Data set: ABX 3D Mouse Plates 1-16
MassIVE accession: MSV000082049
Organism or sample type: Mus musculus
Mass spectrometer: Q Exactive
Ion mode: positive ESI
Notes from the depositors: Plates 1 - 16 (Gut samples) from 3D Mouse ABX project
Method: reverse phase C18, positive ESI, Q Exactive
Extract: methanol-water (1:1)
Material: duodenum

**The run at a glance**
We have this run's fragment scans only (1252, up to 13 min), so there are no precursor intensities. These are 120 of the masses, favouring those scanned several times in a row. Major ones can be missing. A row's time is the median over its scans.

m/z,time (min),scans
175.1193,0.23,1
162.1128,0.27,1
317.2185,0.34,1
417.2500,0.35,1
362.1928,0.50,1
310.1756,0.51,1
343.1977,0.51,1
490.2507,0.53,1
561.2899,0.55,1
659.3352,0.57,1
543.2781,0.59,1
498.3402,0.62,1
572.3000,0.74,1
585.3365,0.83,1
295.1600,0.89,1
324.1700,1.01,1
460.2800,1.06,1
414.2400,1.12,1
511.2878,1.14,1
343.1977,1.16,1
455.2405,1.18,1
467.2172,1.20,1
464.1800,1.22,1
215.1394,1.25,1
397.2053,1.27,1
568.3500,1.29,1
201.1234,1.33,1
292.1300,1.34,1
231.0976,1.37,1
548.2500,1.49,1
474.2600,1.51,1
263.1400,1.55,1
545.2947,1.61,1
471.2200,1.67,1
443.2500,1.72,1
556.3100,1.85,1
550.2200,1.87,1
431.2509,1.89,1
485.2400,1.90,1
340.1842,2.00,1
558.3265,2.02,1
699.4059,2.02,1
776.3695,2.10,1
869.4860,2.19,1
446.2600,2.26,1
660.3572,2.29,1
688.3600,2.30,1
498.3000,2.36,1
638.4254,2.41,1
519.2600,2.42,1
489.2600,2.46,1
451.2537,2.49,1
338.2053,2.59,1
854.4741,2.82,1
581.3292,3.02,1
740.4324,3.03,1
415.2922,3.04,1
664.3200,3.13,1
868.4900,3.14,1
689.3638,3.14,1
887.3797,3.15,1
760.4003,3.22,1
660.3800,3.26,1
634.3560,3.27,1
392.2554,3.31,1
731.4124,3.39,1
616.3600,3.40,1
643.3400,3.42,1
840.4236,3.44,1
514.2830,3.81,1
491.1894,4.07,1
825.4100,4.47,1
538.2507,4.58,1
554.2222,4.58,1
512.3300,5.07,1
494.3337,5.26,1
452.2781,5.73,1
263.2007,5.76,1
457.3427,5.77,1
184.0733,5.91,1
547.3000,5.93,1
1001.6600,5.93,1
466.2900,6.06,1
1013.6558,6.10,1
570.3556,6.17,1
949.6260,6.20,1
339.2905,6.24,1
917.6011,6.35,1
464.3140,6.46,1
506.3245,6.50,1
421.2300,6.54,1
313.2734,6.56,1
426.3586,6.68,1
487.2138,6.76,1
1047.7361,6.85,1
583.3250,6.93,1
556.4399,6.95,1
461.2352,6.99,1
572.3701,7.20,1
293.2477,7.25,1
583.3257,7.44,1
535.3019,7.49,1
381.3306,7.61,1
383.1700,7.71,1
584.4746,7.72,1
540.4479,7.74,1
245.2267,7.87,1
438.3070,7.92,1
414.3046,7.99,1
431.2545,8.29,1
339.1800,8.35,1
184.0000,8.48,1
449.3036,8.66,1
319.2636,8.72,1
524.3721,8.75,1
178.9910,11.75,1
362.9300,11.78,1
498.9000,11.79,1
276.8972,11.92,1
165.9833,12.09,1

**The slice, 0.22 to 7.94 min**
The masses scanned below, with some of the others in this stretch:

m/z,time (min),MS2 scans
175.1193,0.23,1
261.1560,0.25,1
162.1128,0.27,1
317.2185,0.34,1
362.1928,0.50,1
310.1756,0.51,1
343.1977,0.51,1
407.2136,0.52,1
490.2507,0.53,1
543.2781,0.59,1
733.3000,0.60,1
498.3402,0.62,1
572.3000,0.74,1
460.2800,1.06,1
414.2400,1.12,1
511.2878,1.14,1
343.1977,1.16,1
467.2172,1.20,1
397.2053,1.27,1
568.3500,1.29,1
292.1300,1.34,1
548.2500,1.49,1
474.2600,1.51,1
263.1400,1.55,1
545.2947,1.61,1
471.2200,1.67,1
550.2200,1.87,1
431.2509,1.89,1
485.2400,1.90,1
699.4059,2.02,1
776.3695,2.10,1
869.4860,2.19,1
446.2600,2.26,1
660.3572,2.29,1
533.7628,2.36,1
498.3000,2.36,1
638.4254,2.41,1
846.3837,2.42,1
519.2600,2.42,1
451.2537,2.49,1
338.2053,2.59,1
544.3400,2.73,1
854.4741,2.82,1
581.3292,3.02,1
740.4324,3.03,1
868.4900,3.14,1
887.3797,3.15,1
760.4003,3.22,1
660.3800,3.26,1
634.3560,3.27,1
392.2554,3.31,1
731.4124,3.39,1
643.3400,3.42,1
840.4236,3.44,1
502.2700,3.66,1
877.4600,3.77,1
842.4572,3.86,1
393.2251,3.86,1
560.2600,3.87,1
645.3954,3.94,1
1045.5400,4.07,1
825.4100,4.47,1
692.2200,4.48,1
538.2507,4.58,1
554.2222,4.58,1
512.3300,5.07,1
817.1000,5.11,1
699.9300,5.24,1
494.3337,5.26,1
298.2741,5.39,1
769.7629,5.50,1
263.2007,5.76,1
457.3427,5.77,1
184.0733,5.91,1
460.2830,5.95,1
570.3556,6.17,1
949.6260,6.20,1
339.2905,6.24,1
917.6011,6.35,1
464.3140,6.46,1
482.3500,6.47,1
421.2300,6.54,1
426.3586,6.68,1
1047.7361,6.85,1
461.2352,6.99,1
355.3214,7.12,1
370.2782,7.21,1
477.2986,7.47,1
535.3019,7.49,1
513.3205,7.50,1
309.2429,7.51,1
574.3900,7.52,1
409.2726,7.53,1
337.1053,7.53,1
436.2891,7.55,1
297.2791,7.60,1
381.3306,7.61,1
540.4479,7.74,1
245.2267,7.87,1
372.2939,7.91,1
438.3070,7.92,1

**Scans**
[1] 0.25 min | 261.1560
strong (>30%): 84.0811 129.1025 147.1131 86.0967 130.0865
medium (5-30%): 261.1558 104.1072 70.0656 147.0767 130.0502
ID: C10H21N4O4+; most likely C10H20N4O4 as [M+H]+. No structure assigned. Likely class: Carboxylic acids and derivatives.
Candidates for C10H20N4O4 [M+H]+, with the chance of each: Asparaginyl-Lysine, NCCCCC(NC(=O)C(N)CC(N)=O)C(=O)O 26% | glycylglycyllysine, NCCCCC(NC(=O)CNC(=O)CN)C(=O)O 4% | not listed 70%
Peak formulas, by exact mass: 70.0656: C4H8N+ (loss of C6H13N3O4) | 84.0811: C5H10N+ (loss of C5H11N3O4) | 86.0967: C5H12N+ (loss of C5H9N3O4) | 104.1072: C5H14NO+ (loss of C5H7N3O3) | 130.0502: C5H8NO3+ (loss of C5H13N3O) | 130.0865: C6H12NO2+ (loss of C4H9N3O2) | 147.0767: C5H11N2O3+ (loss of C5H10N2O) | 147.1131: C6H15N2O2+ (loss of C4H6N2O2) | 261.1558: precursor

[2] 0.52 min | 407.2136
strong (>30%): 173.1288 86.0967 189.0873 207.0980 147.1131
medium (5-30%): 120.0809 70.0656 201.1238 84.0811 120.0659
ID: C16H31N4O8+; most likely C16H30N4O8 as [M+H]+. No structure assigned. Likely class: Polypeptides.
Candidates for C16H30N4O8 [M+H]+, with the chance of each: CC(C)CC(NC(=O)C(N)CO)C(=O)NC(CO)C(=O)NC(C(=O)O)C(C)O (in silico) 12% | not listed 88%
Peak formulas, by exact mass: 70.0656: C4H8N+ | 84.0811: C5H10N+ | 86.0967: C5H12N+ | 120.0659: C4H10NO3+ | 120.0809: C8H10N+ | 147.1131: C6H15N2O2+ | 173.1288: C8H17N2O2+ | 189.0873: C7H13N2O4+ | 201.1238: C9H17N2O3+ | 207.0980: C7H15N2O5+

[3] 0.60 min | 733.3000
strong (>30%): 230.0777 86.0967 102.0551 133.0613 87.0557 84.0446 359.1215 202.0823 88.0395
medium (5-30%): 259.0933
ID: C28H45N8O15+; most likely C28H44N8O15 as [M+H]+. No structure assigned. Likely class: Polypeptides.
Peak formulas, by exact mass: 84.0446: C4H6NO+ | 86.0967: C5H12N+ | 87.0557: C3H7N2O+ | 88.0395: C3H6NO2+ | 102.0551: C4H8NO2+ | 133.0613: C4H9N2O3+ | 202.0823: C7H12N3O4+ | 230.0777: C8H12N3O5+

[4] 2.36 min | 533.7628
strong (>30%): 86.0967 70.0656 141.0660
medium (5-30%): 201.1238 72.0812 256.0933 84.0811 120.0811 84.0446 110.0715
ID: By mass alone: 141.0660 C6H9N2O2+, 120.0811 C8H10N+, 110.0715 C5H8N3+, 86.0967 C5H12N+, 84.0811 C5H10N+, 84.0446 C4H6NO+, 72.0812 C4H10N+, 70.0656 C4H8N+. Often a marker: 120.0811 (phenylalanine immonium), 110.0715 (histidine immonium), 86.0967 (leucine or isoleucine immonium); isomers are possible. No formula scored well. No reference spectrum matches.

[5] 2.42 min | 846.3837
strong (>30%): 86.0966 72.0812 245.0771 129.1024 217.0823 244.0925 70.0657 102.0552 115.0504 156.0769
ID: Tentative composition C34H56N9O16+. Likely class: Polypeptides. This scan alone may not settle the call.
Peak formulas, by exact mass: 70.0657: C4H8N+ | 72.0812: C4H10N+ | 86.0966: C5H12N+ | 102.0552: C4H8NO2+ | 115.0504: C4H7N2O2+ | 156.0769: C6H10N3O2+ | 217.0823: C8H13N2O5+ | 244.0925: C9H14N3O5+ | 245.0771: C9H13N2O6+

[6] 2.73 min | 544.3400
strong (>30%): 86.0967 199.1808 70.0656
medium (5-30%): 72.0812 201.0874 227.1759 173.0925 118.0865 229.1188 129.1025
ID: By mass alone: 173.0925 C7H13N2O3+, 118.0865 C5H12NO2+, 86.0967 C5H12N+, 72.0812 C4H10N+, 70.0656 C4H8N+. Often a marker: 86.0967 (leucine or isoleucine immonium), 70.0656 (proline immonium); isomers are possible. Candidate ion formulas, none certain: C30H46N3O6+ 0.08. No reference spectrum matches.

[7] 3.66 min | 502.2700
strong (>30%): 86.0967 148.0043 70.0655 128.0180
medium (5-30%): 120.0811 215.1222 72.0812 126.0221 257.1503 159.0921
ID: By mass alone: 159.0921 C10H11N2+, 120.0811 C8H10N+, 86.0967 C5H12N+, 72.0812 C4H10N+, 70.0655 C4H8N+. Often a marker: 120.0811 (phenylalanine immonium), 86.0967 (leucine or isoleucine immonium), 70.0655 (proline immonium); isomers are possible. No formula scored well. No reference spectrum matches.

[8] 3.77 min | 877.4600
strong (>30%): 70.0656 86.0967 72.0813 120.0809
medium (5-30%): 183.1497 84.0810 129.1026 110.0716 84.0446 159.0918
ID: By mass alone: 159.0918 C10H11N2+, 120.0809 C8H10N+, 110.0716 C5H8N3+, 86.0967 C5H12N+, 84.0810 C5H10N+, 84.0446 C4H6NO+, 72.0813 C4H10N+, 70.0656 C4H8N+. Often a marker: 120.0809 (phenylalanine immonium), 110.0716 (histidine immonium), 86.0967 (leucine or isoleucine immonium); isomers are possible. No formula scored well. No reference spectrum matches.

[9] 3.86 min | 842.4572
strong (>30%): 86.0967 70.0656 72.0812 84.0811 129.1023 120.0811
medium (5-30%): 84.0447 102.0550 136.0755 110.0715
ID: By mass alone: 120.0811 C8H10N+, 110.0715 C5H8N3+, 102.0550 C4H8NO2+, 86.0967 C5H12N+, 84.0811 C5H10N+, 84.0447 C4H6NO+, 72.0812 C4H10N+, 70.0656 C4H8N+. Often a marker: 120.0811 (phenylalanine immonium), 110.0715 (histidine immonium), 86.0967 (leucine or isoleucine immonium); isomers are possible. No formula scored well. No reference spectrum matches.

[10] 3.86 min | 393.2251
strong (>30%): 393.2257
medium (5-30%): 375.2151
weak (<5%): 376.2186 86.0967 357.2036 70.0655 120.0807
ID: Mass differences fit H2O to 375.2151. By mass alone: 86.0967 C5H12N+, 70.0655 C4H8N+. Candidate ion formulas, none certain: C17H33N2O8+ 0.23. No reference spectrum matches.

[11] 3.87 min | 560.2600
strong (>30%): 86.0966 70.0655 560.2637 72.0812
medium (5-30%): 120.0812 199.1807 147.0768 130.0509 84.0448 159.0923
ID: By mass alone: 159.0923 C10H11N2+, 147.0768 C5H11N2O3+, 120.0812 C8H10N+, 86.0966 C5H12N+, 84.0448 C4H6NO+, 72.0812 C4H10N+, 70.0655 C4H8N+. Often a marker: 120.0812 (phenylalanine immonium), 86.0966 (leucine or isoleucine immonium), 70.0655 (proline immonium); isomers are possible. No formula scored well. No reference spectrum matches.

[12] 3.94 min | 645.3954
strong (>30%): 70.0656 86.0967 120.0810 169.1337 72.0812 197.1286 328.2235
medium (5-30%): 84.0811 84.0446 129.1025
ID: Ion formula C33H53N6O7+; adduct and structure open.
Peak formulas, by exact mass: 70.0656: C4H8N+ | 72.0812: C4H10N+ | 84.0446: C4H6NO+ | 84.0811: C5H10N+ | 86.0967: C5H12N+ | 120.0810: C8H10N+ | 169.1337: C9H17N2O+ | 197.1286: C10H17N2O2+ | 328.2235: C16H30N3O4+

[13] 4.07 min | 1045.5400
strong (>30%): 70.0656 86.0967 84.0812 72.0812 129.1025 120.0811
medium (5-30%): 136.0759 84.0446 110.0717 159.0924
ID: Tentative composition C57H73N8O11+.
Peak formulas, by exact mass: 70.0656: C4H8N+ | 72.0812: C4H10N+ | 84.0446: C4H6NO+ | 84.0812: C5H10N+ | 86.0967: C5H12N+ | 110.0717: C5H8N3+ | 120.0811: C8H10N+ | 136.0759: C8H10NO+ | 159.0924: C10H11N2+

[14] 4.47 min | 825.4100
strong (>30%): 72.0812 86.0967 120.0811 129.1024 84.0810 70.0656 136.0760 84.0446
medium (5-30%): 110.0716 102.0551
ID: By mass alone: 136.0760 C8H10NO+, 120.0811 C8H10N+, 110.0716 C5H8N3+, 102.0551 C4H8NO2+, 86.0967 C5H12N+, 84.0810 C5H10N+, 84.0446 C4H6NO+, 72.0812 C4H10N+, 70.0656 C4H8N+. Often a marker: 136.0760 (tyrosine immonium), 120.0811 (phenylalanine immonium), 110.0716 (histidine immonium); isomers are possible. No formula scored well. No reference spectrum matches.

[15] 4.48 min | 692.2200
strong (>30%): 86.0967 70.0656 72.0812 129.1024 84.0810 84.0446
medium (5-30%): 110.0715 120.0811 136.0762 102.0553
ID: By mass alone: 136.0762 C8H10NO+, 120.0811 C8H10N+, 110.0715 C5H8N3+, 102.0553 C4H8NO2+, 86.0967 C5H12N+, 84.0810 C5H10N+, 84.0446 C4H6NO+, 72.0812 C4H10N+, 70.0656 C4H8N+. Often a marker: 136.0762 (tyrosine immonium), 120.0811 (phenylalanine immonium), 110.0715 (histidine immonium); isomers are possible. No formula scored well. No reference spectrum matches.

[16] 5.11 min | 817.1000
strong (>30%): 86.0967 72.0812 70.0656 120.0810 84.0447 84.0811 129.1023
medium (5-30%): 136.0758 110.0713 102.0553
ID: By mass alone: 136.0758 C8H10NO+, 120.0810 C8H10N+, 110.0713 C5H8N3+, 102.0553 C4H8NO2+, 86.0967 C5H12N+, 84.0811 C5H10N+, 84.0447 C4H6NO+, 72.0812 C4H10N+, 70.0656 C4H8N+. Often a marker: 136.0758 (tyrosine immonium), 120.0810 (phenylalanine immonium), 110.0713 (histidine immonium); isomers are possible. No formula scored well. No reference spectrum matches.

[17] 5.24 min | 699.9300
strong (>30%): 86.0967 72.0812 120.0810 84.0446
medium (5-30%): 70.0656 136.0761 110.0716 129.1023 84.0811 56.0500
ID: By mass alone: 136.0761 C8H10NO+, 120.0810 C8H10N+, 110.0716 C5H8N3+, 86.0967 C5H12N+, 84.0811 C5H10N+, 84.0446 C4H6NO+, 72.0812 C4H10N+, 70.0656 C4H8N+, 56.0500 C3H6N+. Often a marker: 136.0761 (tyrosine immonium), 120.0810 (phenylalanine immonium), 110.0716 (histidine immonium); isomers are possible. No formula scored well. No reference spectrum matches.

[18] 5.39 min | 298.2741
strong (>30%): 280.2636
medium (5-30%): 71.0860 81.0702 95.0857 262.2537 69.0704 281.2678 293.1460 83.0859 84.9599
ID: Ion formula C18H36NO2+; adduct and structure open.
Candidates for C18H35NO2 [M+H]+, with the chance of each: 18-aminooctadec-9-enoic acid, NCCCCCCCCC=CCCCCCCCC(=O)O 9% | 16-aminooctadec-16-enoic acid, CC=C(N)CCCCCCCCCCCCCCC(=O)O 6% | CC(=O)C(C)CCCCCCCCC1CCC(O)C(C)N1 4% | Lepadin D, CCCC(O)CCCCC1CCCC2NC(C)C(O)CC12 3% | not listed 78%
Peak formulas, by exact mass: 69.0704: C5H9+ | 71.0860: C5H11+ | 81.0702: C6H9+ | 83.0859: C6H11+ | 95.0857: C7H11+ | 262.2537: C18H32N+ (loss of 2 H2O) | 280.2636: C18H34NO+ (loss of H2O)

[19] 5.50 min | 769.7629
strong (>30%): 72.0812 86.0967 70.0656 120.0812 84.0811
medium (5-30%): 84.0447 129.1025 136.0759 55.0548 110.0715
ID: By mass alone: 136.0759 C8H10NO+, 120.0812 C8H10N+, 110.0715 C5H8N3+, 86.0967 C5H12N+, 84.0811 C5H10N+, 84.0447 C4H6NO+, 72.0812 C4H10N+, 70.0656 C4H8N+, 55.0548 C4H7+. Often a marker: 136.0759 (tyrosine immonium), 120.0812 (phenylalanine immonium), 110.0715 (histidine immonium); isomers are possible. No formula scored well. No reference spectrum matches.

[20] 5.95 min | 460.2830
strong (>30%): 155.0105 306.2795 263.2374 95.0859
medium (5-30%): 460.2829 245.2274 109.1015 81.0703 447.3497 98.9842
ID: Ion formula C23H43NO6P+; adduct and structure open. This ion alone may not settle the call.
Peak formulas, by exact mass: 81.0703: C6H9+ | 95.0859: C7H11+ | 98.9842: H4O4P+ | 109.1015: C8H13+ | 155.0105: C3H8O5P+ | 245.2274: C18H29+ | 263.2374: C18H31O+ (loss of C5H12NO5P) | 306.2795: C20H36NO+ (loss of C3H7O5P) | 460.2829: precursor

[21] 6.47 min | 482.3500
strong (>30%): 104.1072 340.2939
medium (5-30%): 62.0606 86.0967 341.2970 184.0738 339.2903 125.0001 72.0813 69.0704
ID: By mass alone: 104.1072 C5H14NO+, 86.0967 C5H12N+, 72.0813 C4H10N+, 69.0704 C5H9+, 62.0606 C2H8NO+. Often a marker: 104.1072 (choline); isomers are possible. No formula scored well. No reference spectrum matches.

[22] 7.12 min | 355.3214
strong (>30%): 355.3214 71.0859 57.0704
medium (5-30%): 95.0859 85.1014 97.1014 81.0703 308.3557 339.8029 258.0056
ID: Ion formula C22H43O3+; adduct and structure open. Likely class: Glycerolipids.
Peak formulas, by exact mass: 57.0704: C4H9+ | 71.0859: C5H11+ | 81.0703: C6H9+ | 85.1014: C6H13+ | 95.0859: C7H11+ | 97.1014: C7H13+ | 355.3214: precursor

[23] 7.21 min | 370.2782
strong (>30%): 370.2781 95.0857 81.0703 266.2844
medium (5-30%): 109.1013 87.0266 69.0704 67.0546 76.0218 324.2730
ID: Tentative composition C21H40NO2S+.
Candidates for C21H39NO2S [M+H]+, with the chance of each: CCCCCCCCC=CCCCCCCCC1NC(C(=O)O)CS1 (in silico) 16% | not listed 84%
Peak formulas, by exact mass: 67.0546: C5H7+ | 69.0704: C5H9+ | 76.0218: C2H6NS+ | 81.0703: C6H9+ | 87.0266: C4H7S+ | 95.0857: C7H11+ | 109.1013: C8H13+ | 266.2844: C18H36N+ (loss of C3H4O2S) | 324.2730: C20H38NS+ (loss of CH2O2) | 370.2781: precursor

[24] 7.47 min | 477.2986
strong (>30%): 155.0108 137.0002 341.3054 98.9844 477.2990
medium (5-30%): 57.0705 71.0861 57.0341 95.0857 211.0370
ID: Tentative composition C24H46O7P+. This ion alone may not settle the call.
Peak formulas, by exact mass: 57.0341: C3H5O+ | 57.0705: C4H9+ | 71.0861: C5H11+ | 95.0857: C7H11+ | 98.9844: H4O4P+ | 137.0002: C3H6O4P+ | 155.0108: C3H8O5P+ | 211.0370: C6H12O6P+ | 341.3054: C21H41O3+ (loss of C3H5O4P) | 477.2990: precursor

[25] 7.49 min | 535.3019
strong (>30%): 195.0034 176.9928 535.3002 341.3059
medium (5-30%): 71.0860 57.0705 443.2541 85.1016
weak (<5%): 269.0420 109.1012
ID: [M+Na]+ of LPG 18:0, C24H49O9P.
Peak formulas, by exact mass: 57.0705: C4H9+ | 71.0860: C5H11+ | 85.1016: C6H13+ | 176.9928: C3H7NaO5P+ | 195.0034: C3H9NaO6P+ | 341.3059: C21H41O3+ (loss of C3H8NaO6P) | 443.2541: C21H41NaO6P+ (loss of C3H8O3) | 535.3002: precursor

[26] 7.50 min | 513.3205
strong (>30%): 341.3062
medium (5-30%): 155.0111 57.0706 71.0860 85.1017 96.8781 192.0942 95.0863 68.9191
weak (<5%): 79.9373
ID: Appears at about the same time as scan 25, and together they fit one molecule, C24H49O9P, as [M+Na]+ there and [M+H]+ here. Tentatively the lipid LPG 18:0 (C24H49O9P, [M+H]+).
Peak formulas, by exact mass: 57.0706: C4H9+ | 71.0860: C5H11+ | 85.1017: C6H13+ | 95.0863: C7H11+ | 155.0111: C3H8O5P+ | 341.3062: C21H41O3+ (loss of C3H9O6P)

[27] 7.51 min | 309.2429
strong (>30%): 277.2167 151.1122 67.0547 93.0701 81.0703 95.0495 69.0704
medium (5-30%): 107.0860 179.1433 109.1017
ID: Tentatively the lipid FA 18:3;O methyl ester (C19H32O3, [M+H]+).
Peak formulas, by exact mass: 67.0547: C5H7+ | 69.0704: C5H9+ | 81.0703: C6H9+ | 93.0701: C7H9+ | 95.0495: C6H7O+ | 107.0860: C8H11+ | 109.1017: C8H13+ | 151.1122: C10H15O+ (loss of C9H18O2) | 179.1433: C12H19O+ (loss of C7H14O2) | 277.2167: C18H29O2+ (loss of CH4O)

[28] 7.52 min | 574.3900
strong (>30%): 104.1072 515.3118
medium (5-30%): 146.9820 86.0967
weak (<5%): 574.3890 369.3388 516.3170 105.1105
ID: By mass alone: 104.1072 C5H14NO+, 86.0967 C5H12N+. Often a marker: 104.1072 (choline), 86.0967 (leucine or isoleucine immonium); isomers are possible. No formula scored well. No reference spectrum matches.

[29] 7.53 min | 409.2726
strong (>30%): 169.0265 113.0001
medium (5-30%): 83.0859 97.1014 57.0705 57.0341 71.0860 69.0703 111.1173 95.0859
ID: C20H42O6P+; most likely C20H41O6P as [M+H]+. No structure assigned.
Candidates for C20H41O6P [M+H]+, with the chance of each: CCCCCCCCCCCCCCCC1OCC(COP(=O)(O)OC)O1 (in silico) 19% | not listed 81%
Peak formulas, by exact mass: 57.0341: C3H5O+ | 57.0705: C4H9+ | 69.0703: C5H9+ | 71.0860: C5H11+ | 83.0859: C6H11+ | 95.0859: C7H11+ | 97.1014: C7H13+ | 111.1173: C8H15+ | 113.0001: CH6O4P+ | 169.0265: C4H10O5P+

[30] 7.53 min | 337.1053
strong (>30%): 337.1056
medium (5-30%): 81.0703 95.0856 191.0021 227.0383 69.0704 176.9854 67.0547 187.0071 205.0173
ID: Tentative composition C18H18NaO5+. This scan alone may not settle the call.
Peak formulas, by exact mass: 67.0547: C5H7+ | 69.0704: C5H9+ | 81.0703: C6H9+ | 95.0856: C7H11+ | 337.1056: precursor

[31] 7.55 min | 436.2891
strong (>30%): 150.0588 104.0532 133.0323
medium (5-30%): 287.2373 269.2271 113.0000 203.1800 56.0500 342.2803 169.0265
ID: Tentative: FA 20:4 amide of methionine (C25H41NO3S, [M+H]+). Compound class: N-acyl amide.
Peak formulas, by exact mass: 56.0500: C3H6N+ | 104.0532: C4H10NS+ | 133.0323: C5H9O2S+ | 150.0588: C5H12NO2S+ | 203.1800: C15H23+ | 269.2271: C20H29+ (loss of C5H13NO3S) | 287.2373: C20H31O+ (loss of C5H11NO2S)

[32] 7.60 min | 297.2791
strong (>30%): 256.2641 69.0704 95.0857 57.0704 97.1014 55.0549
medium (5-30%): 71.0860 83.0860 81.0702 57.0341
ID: Ion formula C19H37O2+; adduct and structure open.
Peak formulas, by exact mass: 55.0549: C4H7+ | 57.0341: C3H5O+ | 57.0704: C4H9+ | 69.0704: C5H9+ | 71.0860: C5H11+ | 81.0702: C6H9+ | 83.0860: C6H11+ | 95.0857: C7H11+ | 97.1014: C7H13+

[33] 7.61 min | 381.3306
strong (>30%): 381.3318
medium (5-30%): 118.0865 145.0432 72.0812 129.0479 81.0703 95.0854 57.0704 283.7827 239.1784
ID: By mass alone: 118.0865 C5H12NO2+, 95.0854 C7H11+, 81.0703 C6H9+, 72.0812 C4H10N+, 57.0704 C4H9+. No formula scored well. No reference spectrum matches.

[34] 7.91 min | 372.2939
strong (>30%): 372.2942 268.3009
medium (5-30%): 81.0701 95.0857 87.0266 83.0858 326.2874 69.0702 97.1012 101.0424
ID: C21H42NO2S+; most likely C21H41NO2S as [M+H]+. No structure assigned. Likely class: Carboxylic acids and derivatives.
Candidates for C21H41NO2S [M+H]+, with the chance of each: CCCCCCCCCCCCCCCCCC1NC(C(=O)O)CS1 (in silico) 20% | not listed 80%
Peak formulas, by exact mass: 69.0702: C5H9+ | 81.0701: C6H9+ | 83.0858: C6H11+ | 87.0266: C4H7S+ | 95.0857: C7H11+ | 97.1012: C7H13+ | 101.0424: C5H9S+ | 268.3009: C18H38N+ (loss of C3H4O2S) | 326.2874: C20H40NS+ (loss of CH2O2) | 372.2942: precursor

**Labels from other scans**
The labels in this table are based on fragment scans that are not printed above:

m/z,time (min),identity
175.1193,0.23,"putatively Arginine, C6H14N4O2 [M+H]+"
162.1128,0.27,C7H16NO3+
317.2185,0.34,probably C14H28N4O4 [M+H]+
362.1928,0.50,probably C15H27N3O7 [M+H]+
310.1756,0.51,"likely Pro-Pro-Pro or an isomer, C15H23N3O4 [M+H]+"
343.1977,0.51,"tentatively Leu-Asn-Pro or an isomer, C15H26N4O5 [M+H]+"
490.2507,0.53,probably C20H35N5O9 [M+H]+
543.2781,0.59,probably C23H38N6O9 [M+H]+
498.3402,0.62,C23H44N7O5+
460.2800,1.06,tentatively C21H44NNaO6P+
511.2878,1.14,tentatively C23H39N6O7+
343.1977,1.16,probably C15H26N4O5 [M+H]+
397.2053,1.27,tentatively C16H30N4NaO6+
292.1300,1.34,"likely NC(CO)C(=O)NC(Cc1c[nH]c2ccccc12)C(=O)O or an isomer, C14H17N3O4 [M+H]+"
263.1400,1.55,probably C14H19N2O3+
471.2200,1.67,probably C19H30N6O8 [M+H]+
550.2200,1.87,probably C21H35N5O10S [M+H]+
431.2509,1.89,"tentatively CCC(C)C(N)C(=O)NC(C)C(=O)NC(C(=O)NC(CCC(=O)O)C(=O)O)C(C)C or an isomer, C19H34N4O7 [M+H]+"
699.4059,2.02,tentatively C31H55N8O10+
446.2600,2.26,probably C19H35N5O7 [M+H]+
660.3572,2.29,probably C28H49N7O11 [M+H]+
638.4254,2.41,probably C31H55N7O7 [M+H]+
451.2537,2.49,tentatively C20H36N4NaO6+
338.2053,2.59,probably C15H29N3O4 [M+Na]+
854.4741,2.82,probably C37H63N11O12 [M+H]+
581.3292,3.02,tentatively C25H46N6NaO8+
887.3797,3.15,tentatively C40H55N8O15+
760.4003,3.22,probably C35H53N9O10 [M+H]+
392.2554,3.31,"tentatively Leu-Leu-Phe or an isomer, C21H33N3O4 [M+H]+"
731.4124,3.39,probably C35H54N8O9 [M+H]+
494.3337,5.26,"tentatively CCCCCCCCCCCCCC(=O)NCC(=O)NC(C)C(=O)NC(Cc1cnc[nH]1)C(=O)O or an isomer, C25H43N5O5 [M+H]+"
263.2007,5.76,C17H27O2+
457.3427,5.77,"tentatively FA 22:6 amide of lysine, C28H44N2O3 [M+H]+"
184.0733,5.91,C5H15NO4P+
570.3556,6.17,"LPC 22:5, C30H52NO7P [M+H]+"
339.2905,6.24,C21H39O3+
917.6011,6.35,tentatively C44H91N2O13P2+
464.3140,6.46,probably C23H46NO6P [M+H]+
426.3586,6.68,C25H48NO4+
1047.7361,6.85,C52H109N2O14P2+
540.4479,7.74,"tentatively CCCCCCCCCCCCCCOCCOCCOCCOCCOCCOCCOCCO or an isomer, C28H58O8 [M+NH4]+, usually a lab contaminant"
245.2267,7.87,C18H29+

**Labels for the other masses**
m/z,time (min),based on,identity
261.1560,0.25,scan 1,probably C10H20N4O4 [M+H]+
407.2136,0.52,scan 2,probably C16H30N4O8 [M+H]+
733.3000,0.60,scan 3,probably C28H44N8O15 [M+H]+
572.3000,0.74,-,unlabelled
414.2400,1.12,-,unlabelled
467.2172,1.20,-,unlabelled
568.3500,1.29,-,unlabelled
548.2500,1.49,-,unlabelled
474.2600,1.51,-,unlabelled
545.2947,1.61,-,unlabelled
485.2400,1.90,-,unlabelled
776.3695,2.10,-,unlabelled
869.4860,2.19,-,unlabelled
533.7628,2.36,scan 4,unlabelled
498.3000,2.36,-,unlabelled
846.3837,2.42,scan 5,tentatively C34H56N9O16+
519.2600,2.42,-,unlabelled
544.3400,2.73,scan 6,unlabelled
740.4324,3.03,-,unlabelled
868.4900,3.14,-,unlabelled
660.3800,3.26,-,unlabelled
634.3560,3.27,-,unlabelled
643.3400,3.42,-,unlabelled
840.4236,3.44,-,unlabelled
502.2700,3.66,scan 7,unlabelled
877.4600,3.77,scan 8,unlabelled
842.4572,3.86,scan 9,unlabelled
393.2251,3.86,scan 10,unlabelled
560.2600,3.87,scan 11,unlabelled
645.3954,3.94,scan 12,C33H53N6O7+
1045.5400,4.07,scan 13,tentatively C57H73N8O11+
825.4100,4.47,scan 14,unlabelled
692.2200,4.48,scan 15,unlabelled
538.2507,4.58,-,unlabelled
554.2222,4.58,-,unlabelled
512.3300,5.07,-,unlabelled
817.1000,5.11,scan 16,unlabelled
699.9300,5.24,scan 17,unlabelled
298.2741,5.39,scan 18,C18H36NO2+
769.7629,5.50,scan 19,unlabelled
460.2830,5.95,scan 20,probably C23H43NO6P+
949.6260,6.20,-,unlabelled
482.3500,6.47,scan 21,unlabelled
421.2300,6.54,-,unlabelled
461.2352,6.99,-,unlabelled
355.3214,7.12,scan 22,C22H43O3+
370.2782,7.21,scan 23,tentatively C21H40NO2S+
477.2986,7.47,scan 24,tentatively C24H46O7P+
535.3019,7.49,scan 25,"LPG 18:0, C24H49O9P [M+Na]+"
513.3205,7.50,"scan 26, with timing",probably [M+H]+ of the molecule that gives 535.3019 (LPG 18:0)
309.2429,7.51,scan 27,"tentatively FA 18:3;O methyl ester, C19H32O3 [M+H]+"
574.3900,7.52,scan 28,unlabelled
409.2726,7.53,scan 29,probably C20H41O6P [M+H]+
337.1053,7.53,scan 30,tentatively C18H18NaO5+
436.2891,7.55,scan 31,"tentatively FA 20:4 amide of methionine or an isomer, C25H41NO3S [M+H]+"
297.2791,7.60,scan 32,C19H37O2+
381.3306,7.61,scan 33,unlabelled
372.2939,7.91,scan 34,probably C21H41NO2S [M+H]+
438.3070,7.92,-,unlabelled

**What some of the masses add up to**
- At 7.49 min, 2 masses probably come from one molecule, LPG 18:0 (C24H49O9P): 535.3019 [M+Na]+ and 513.3205 [M+H]+.